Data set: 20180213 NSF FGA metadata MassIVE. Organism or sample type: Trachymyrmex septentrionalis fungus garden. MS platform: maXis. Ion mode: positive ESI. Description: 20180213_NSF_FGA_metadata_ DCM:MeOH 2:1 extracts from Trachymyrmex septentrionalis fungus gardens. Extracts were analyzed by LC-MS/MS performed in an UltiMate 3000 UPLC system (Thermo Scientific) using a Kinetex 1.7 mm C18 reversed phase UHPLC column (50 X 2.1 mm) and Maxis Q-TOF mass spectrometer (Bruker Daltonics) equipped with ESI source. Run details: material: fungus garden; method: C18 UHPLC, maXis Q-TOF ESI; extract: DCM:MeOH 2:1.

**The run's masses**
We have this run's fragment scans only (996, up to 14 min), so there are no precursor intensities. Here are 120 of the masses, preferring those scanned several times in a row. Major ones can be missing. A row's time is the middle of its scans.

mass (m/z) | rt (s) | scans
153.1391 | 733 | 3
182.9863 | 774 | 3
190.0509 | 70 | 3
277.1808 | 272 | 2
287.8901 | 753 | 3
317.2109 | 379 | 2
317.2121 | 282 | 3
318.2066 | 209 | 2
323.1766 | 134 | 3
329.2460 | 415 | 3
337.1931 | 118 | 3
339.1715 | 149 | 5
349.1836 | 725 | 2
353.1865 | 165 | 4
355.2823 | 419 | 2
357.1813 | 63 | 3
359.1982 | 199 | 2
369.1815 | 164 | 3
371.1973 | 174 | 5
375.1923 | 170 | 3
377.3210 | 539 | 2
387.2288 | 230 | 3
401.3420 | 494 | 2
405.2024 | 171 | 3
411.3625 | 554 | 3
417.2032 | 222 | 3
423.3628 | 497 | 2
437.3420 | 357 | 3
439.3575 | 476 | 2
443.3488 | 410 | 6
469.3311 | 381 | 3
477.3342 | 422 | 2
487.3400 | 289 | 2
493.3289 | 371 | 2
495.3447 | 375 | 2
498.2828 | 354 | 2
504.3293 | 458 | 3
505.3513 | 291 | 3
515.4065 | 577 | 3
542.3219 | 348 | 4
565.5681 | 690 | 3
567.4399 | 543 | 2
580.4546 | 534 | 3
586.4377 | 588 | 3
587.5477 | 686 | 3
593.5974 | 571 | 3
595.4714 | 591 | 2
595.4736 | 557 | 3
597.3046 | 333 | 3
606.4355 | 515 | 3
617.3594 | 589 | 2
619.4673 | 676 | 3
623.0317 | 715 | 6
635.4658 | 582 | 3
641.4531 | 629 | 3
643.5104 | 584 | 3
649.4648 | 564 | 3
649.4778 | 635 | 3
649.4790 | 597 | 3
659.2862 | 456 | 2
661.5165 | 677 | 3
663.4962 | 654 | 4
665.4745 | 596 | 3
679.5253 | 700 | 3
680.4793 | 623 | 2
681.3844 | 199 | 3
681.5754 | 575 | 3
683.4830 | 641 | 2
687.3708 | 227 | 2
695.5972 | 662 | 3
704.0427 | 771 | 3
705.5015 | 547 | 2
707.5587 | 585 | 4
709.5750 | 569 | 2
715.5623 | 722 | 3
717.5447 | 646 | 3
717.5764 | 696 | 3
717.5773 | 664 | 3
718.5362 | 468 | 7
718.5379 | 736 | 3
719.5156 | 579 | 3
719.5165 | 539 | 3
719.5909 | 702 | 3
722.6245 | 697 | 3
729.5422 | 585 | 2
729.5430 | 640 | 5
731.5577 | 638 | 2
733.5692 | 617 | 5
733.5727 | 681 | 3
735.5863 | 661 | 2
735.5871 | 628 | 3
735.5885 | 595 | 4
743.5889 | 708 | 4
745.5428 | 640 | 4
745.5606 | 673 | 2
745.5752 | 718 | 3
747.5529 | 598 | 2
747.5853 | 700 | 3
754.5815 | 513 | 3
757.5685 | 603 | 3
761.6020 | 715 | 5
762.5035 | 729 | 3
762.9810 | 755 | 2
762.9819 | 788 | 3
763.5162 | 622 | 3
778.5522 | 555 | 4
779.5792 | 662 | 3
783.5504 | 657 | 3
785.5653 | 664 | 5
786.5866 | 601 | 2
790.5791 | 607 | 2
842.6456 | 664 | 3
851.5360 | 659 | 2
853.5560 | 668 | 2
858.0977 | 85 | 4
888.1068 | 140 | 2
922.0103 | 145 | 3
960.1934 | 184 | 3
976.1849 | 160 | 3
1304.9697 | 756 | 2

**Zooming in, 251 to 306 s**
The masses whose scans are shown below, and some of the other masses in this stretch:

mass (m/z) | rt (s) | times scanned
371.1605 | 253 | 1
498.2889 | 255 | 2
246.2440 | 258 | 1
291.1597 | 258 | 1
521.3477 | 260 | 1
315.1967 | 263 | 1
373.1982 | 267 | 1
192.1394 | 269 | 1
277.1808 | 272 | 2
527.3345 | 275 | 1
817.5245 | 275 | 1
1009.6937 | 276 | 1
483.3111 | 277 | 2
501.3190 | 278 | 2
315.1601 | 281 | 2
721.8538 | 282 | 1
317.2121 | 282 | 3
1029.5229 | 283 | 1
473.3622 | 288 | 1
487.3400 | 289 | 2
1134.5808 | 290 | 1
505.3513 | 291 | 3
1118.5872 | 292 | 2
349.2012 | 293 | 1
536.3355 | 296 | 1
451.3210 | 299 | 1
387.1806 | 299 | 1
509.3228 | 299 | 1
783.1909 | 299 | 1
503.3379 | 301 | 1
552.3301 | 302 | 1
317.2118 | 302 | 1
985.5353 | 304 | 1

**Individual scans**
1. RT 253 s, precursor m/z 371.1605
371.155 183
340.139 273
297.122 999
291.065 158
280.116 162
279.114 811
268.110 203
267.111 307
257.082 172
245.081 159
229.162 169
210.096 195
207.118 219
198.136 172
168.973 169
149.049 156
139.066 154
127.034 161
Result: Best ion formula, uncertain: C20H23N2O5+.
Annotated peaks:
- m/z 207.118 C16H15+
- m/z 245.081 C14H13O4+
- m/z 257.082 C15H13O4+
- m/z 267.111 C16H15N2O2+
- m/z 279.114 C17H15N2O2+ (C3H8O3 lost)
- m/z 297.122 C17H17N2O3+ (C3H6O2 lost)
- m/z 371.155 C20H23N2O5+ (precursor)

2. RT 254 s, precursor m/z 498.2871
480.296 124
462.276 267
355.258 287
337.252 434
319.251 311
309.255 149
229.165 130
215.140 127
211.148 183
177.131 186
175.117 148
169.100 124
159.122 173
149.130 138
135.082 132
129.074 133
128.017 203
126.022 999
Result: Ion formula C26H44NO6S+; adduct and structure open. Class: Steroids and steroid derivatives.
Annotated peaks:
- m/z 126.022 C2H8NO3S+
- m/z 128.017 C5H6NOS+
- m/z 135.082 C6H15OS+
- m/z 169.100 C13H13+
- m/z 177.131 C9H21OS+
- m/z 211.148 C16H19+
- m/z 309.255 C23H33+
- m/z 337.252 C24H33O+

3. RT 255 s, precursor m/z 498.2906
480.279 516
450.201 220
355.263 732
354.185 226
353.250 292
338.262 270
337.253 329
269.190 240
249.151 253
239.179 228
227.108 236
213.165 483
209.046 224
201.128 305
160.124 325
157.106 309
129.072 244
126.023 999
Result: Best ion formula, uncertain: C26H44NO6S+. A better scan would help confirm this.
Annotated peaks:
- m/z 129.072 C7H13S+
- m/z 201.128 C14H17O+
- m/z 209.046 C7H13O5S+
- m/z 239.179 C18H23+
- m/z 249.151 C12H25O3S+
- m/z 269.190 C19H25O+
- m/z 353.250 C21H37O2S+
- m/z 355.263 C24H35O2+
- m/z 480.279 C26H42NO5S+ (H2O lost)

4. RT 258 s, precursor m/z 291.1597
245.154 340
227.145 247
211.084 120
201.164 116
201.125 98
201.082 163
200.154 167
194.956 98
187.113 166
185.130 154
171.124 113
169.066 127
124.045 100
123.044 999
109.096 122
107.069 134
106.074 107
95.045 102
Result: Best ion formula, uncertain: C17H23O4+.
Annotated peaks:
- m/z 107.069 C4H11O3+
- m/z 123.044 C7H7O2+
- m/z 187.113 C13H15O+
- m/z 201.164 C15H21+ (C2H2O4 lost)
- m/z 245.154 C16H21O2+ (CH2O2 lost)

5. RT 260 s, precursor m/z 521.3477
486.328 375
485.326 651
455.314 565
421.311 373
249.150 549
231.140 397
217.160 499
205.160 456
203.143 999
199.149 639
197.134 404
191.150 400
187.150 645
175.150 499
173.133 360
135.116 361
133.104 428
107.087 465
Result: Best ion formula, uncertain: C30H49O7+.

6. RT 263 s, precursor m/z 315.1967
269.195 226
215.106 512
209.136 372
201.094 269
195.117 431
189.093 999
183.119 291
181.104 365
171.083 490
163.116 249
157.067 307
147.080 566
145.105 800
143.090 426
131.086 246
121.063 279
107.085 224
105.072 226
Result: Small ions: 131.086 C10H11+. No formula scored well. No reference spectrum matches.

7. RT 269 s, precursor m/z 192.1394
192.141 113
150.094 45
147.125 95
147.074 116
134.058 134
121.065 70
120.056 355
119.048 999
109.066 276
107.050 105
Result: Ion formula C12H18NO+; adduct and structure open. Class: Benzene and substituted derivatives.
Annotated peaks:
- m/z 109.066 C7H9O+ (C5H9N lost)
- m/z 119.048 C8H7O+ (C4H11N lost)
- m/z 121.065 C8H9O+ (C4H9N lost)

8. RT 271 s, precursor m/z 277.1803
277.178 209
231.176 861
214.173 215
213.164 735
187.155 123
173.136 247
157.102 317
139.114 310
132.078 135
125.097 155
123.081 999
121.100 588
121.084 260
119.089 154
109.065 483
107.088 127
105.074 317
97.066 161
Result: Ion formula C17H25O3+; adduct and structure open. A better scan would help confirm this.

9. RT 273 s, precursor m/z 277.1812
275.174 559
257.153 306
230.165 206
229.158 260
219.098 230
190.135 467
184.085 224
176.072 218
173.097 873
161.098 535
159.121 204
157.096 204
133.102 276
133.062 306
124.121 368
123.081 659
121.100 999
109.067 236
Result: Best ion formula, uncertain: C17H25O3+. A better scan would help confirm this. Much of the strong signal is not assigned to this ion.

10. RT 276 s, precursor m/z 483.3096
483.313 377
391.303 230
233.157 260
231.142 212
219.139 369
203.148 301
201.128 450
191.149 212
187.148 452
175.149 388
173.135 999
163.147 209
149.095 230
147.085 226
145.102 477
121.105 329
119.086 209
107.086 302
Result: Ion formula C30H43O5+; adduct and structure open. A better scan would help confirm this.
Annotated peaks:
- m/z 107.086 C8H11+
- m/z 119.086 C9H11+
- m/z 145.102 C11H13+
- m/z 149.095 C10H13O+
- m/z 163.147 C12H19+
- m/z 175.149 C13H19+
- m/z 187.148 C14H19+
- m/z 201.128 C14H17O+
- m/z 219.139 C14H19O2+
- m/z 483.313 C30H43O5+ (precursor)

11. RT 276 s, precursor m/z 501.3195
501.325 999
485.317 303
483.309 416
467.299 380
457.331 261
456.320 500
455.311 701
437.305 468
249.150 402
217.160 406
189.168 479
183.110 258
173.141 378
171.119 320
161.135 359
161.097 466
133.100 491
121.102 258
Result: Losses from the precursor: H2O to 483.309, CO2 to 457.331, CH2O2 to 455.311, CH2O2 + H2O to 437.305. Small ions: 121.102 C9H13+. No formula scored well. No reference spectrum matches.

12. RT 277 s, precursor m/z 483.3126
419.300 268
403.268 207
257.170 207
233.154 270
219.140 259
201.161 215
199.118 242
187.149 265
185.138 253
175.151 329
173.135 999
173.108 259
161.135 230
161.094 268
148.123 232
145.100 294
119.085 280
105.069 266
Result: Ion formula C30H43O5+; adduct and structure open. A better scan would help confirm this. Much of the strong signal is not assigned to this ion.

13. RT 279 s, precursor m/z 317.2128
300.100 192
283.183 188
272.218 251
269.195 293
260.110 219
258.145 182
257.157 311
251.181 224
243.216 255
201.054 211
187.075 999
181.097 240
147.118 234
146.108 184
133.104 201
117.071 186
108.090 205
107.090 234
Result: Ion formula C20H29O3+; adduct and structure open. A better scan would help confirm this. Much of the strong signal is not assigned to this ion.

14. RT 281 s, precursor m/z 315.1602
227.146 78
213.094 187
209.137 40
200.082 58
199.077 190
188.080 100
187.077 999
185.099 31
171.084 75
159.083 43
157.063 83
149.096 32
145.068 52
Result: [M+H]+ of C19H22O4; best candidate, uncertain: CC(=O)c1ccc2c(c1)C(=O)CC1C(C)(C(=O)O)CCCC21C. Class: Prenol lipids.
Ranked candidates for C19H22O4 [M+H]+:
- CC(=O)c1ccc2c(c1)C(=O)CC1C(C)(C(=O)O)CCCC21C (59%)
- not listed (41%)
Annotated peaks:
- m/z 187.077 C12H11O2+
- m/z 199.077 C13H11O2+

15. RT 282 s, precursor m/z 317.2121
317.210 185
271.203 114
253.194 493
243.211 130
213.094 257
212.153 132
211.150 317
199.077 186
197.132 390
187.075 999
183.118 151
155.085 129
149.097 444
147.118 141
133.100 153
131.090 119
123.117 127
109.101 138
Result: C20H29O3+; most likely C20H28O3 as [M+H]+. No structure assigned.
Annotated peaks:
- m/z 109.101 C8H13+
- m/z 123.117 C9H15+
- m/z 133.100 C10H13+
- m/z 147.118 C11H15+
- m/z 149.097 C10H13O+
- m/z 155.085 C12H11+
- m/z 183.118 C14H15+
- m/z 187.075 C12H11O2+
- m/z 197.132 C15H17+
- m/z 243.211 C18H27+ (C2H2O3 lost)
- m/z 253.194 C19H25+ (CH2O2 + H2O lost)
- m/z 271.203 C19H27O+ (CH2O2 lost)
- m/z 317.210 C20H29O3+ (precursor)

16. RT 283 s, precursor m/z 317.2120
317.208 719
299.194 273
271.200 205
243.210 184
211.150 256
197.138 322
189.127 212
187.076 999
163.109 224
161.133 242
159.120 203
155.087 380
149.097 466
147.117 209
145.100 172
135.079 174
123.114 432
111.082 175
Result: Best ion formula, uncertain: C20H29O3+.

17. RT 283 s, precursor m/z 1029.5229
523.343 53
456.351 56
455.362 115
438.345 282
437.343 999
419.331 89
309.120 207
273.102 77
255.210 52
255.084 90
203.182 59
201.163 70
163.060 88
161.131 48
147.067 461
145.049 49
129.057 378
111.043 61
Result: C51H81O21+; most likely C51H80O21 as [M+H]+. No structure assigned.

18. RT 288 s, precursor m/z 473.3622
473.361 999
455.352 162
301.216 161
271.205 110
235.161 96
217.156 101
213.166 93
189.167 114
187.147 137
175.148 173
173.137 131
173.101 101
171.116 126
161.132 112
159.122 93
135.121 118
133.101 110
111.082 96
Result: Ion formula C30H49O4+; adduct and structure open.
Annotated peaks:
- m/z 133.101 C10H13+
- m/z 161.132 C12H17+
- m/z 171.116 C13H15+
- m/z 175.148 C13H19+
- m/z 187.147 C14H19+
- m/z 271.205 C19H27O+
- m/z 301.216 C20H29O2+
- m/z 455.352 C30H47O3+ (H2O lost)
- m/z 473.361 C30H49O4+ (precursor)

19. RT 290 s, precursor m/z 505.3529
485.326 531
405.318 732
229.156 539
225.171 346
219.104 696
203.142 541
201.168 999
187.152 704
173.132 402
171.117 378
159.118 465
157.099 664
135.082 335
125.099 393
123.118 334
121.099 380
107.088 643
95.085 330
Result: Best ion formula, uncertain: C30H49O6+. Much of the strong signal is not assigned to this ion.

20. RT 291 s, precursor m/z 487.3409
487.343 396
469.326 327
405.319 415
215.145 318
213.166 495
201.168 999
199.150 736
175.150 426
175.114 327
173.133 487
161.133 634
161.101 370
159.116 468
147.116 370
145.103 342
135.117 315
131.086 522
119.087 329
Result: Ion formula C30H47O5+; adduct and structure open.

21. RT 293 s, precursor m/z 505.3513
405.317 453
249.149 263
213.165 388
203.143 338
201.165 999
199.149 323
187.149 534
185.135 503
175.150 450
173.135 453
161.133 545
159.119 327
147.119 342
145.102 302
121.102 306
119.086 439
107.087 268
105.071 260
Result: C30H49O6+; most likely C30H48O6 as [M+H]+. No structure assigned.
Annotated peaks:
- m/z 105.071 C8H9+
- m/z 119.086 C9H11+
- m/z 121.102 C9H13+
- m/z 145.102 C11H13+
- m/z 161.133 C12H17+
- m/z 187.149 C14H19+
- m/z 199.149 C15H19+
- m/z 203.143 C14H19O+
- m/z 213.165 C16H21+
- m/z 249.149 C15H21O3+

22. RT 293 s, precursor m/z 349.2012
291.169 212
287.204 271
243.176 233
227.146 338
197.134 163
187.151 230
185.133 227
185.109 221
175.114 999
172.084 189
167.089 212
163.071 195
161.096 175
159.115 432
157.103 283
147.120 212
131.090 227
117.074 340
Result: C20H29O5+; most likely C20H28O5 as [M+H]+. No structure assigned. Much of the strong signal is not assigned to this ion.

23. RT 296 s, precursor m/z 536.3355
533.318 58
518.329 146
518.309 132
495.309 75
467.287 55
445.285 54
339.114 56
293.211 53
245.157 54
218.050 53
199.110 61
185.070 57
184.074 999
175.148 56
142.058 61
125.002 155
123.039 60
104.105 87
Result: Tentatively the lipid PC 18:1 (C26H50NO8P, [M+H]+).
Annotated peaks:
- m/z 175.148 C13H19+
- m/z 293.211 C18H29O3+
- m/z 495.309 C24H48O8P+ (C2H3N lost)

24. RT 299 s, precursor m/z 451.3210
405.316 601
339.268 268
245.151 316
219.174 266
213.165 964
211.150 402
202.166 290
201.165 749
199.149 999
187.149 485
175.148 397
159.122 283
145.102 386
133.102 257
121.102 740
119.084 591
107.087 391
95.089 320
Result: Ion formula C30H43O3+; adduct and structure open.
Ranked candidates:
- Dysolenticin B, CC(C)=CC1C=C(C2CCC3(C)C4=CCC5C(C)(C)C(=O)CCC5(C)C4CCC23C)C(=O)O1 as [M+H]+ (20%)
- Quillaic acid, CC1(C)CCC2(C(=O)O)C(O)CC3(C)C(=CCC4C5(C)CCC(O)C(C)(C=O)C5CCC43C)C2C1 as [M+H-2H2O]+ (3%)
- not listed (77%)
Annotated peaks:
- m/z 119.084 C9H11+
- m/z 121.102 C9H13+
- m/z 175.148 C13H19+
- m/z 187.149 C14H19+
- m/z 199.149 C15H19+
- m/z 219.174 C15H23O+
- m/z 245.151 C16H21O2+
- m/z 339.268 C24H35O+
- m/z 405.316 C29H41O+ (CH2O2 lost)

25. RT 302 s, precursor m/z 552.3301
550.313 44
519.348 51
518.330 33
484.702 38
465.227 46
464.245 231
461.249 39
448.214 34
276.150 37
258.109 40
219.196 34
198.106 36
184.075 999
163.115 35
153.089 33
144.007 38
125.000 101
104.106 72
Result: Ion formula C26H51NO9P+; adduct and structure open.
Annotated peaks:
- m/z 104.106 C5H14NO+
- m/z 125.000 C2H6O4P+
- m/z 184.075 C12H10NO+
- m/z 465.227 C21H38O9P+ (C5H13N lost)

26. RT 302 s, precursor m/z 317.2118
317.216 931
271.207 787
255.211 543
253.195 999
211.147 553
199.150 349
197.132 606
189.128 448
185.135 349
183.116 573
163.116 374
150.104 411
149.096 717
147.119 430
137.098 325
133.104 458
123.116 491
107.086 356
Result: Losses from the precursor: CH2O2 to 271.207, CH2O2 + H2O to 253.195. Ranked ion formulas (unconfirmed): C20H29O3+ 0.81. If C20H29O3+: fragment formulas: 271.207 C19H27O+, 255.211 C19H27+, 253.195 C19H25+, 211.147 C16H19+, 197.132 C15H17+, 189.128 C13H17O+, 183.116 C14H15+, 149.096 C10H13O+, 123.116 C9H15+, 107.086 C8H11+. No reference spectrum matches.

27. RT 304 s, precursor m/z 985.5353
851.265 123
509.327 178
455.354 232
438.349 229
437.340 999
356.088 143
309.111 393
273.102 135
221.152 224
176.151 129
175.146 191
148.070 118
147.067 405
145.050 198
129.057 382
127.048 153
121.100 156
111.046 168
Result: Best ion formula, uncertain: C50H81O19+.
Ranked candidates for C50H80O19 [M+H]+:
- CC(=O)OCC1(C)C(OC2OC(C)C(O)C(OC3OC(CO)C(O)C(O)C3O)C2OC2OC(CO)C(O)C(O)C2O)CCC2(C)C1CCC1(C)C2C=CC23OCC4(CCC(C)(C)CC42)C(O)CC13C (13%)
- CC(=O)OCC1OC(OCC2OC(OC3CCC4(C)C(CCC5(C)C4C=CC46OCC7(CCC(C)(C)CC74)C(O)CC56C)C3(C)CO)C(O)C(O)C2OC2OC(C)C(O)C(O)C2O)C(O)C(O)C1O (11%)
- not listed (76%)
Annotated peaks:
- m/z 121.100 C9H13+
- m/z 145.050 C6H9O4+
- m/z 221.152 C14H21O2+
- m/z 309.111 C19H17O4+
- m/z 437.340 C30H45O2+
- m/z 455.354 C30H47O3+

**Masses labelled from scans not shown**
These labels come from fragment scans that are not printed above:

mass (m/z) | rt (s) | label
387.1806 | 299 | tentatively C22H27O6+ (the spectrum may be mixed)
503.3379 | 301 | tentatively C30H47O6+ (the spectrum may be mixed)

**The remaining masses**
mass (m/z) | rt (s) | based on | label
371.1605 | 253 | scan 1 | tentatively C20H23N2O5+
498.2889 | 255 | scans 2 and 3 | C26H44NO6S+
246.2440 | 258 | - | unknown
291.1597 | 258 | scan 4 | tentatively C17H23O4+
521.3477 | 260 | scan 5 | tentatively C30H49O7+
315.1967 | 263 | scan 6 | unknown
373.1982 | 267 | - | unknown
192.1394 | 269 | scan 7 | C12H18NO+
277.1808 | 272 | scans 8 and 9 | probably C17H25O3+
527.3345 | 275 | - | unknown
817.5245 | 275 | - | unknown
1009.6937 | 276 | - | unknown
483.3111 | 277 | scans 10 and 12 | probably C30H43O5+
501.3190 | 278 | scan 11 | unknown
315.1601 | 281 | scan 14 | tentatively CC(=O)c1ccc2c(c1)C(=O)CC1C(C)(C(=O)O)CCCC21C, C19H22O4 [M+H]+
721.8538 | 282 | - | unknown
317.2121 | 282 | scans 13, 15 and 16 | probably C20H28O3 [M+H]+
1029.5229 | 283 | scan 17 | probably C51H80O21 [M+H]+
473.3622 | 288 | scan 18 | C30H49O4+
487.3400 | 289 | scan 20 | probably C30H47O5+
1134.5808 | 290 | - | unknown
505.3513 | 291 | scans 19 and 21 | probably C30H48O6 [M+H]+
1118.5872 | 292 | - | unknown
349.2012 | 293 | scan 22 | probably C20H28O5 [M+H]+ (the spectrum may be mixed)
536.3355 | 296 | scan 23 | tentatively PC 18:1, C26H50NO8P [M+H]+
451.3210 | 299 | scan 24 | C30H43O3+
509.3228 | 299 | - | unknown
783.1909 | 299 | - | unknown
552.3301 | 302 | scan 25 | C26H51NO9P+
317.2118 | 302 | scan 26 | unknown
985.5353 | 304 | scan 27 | tentatively C50H81O19+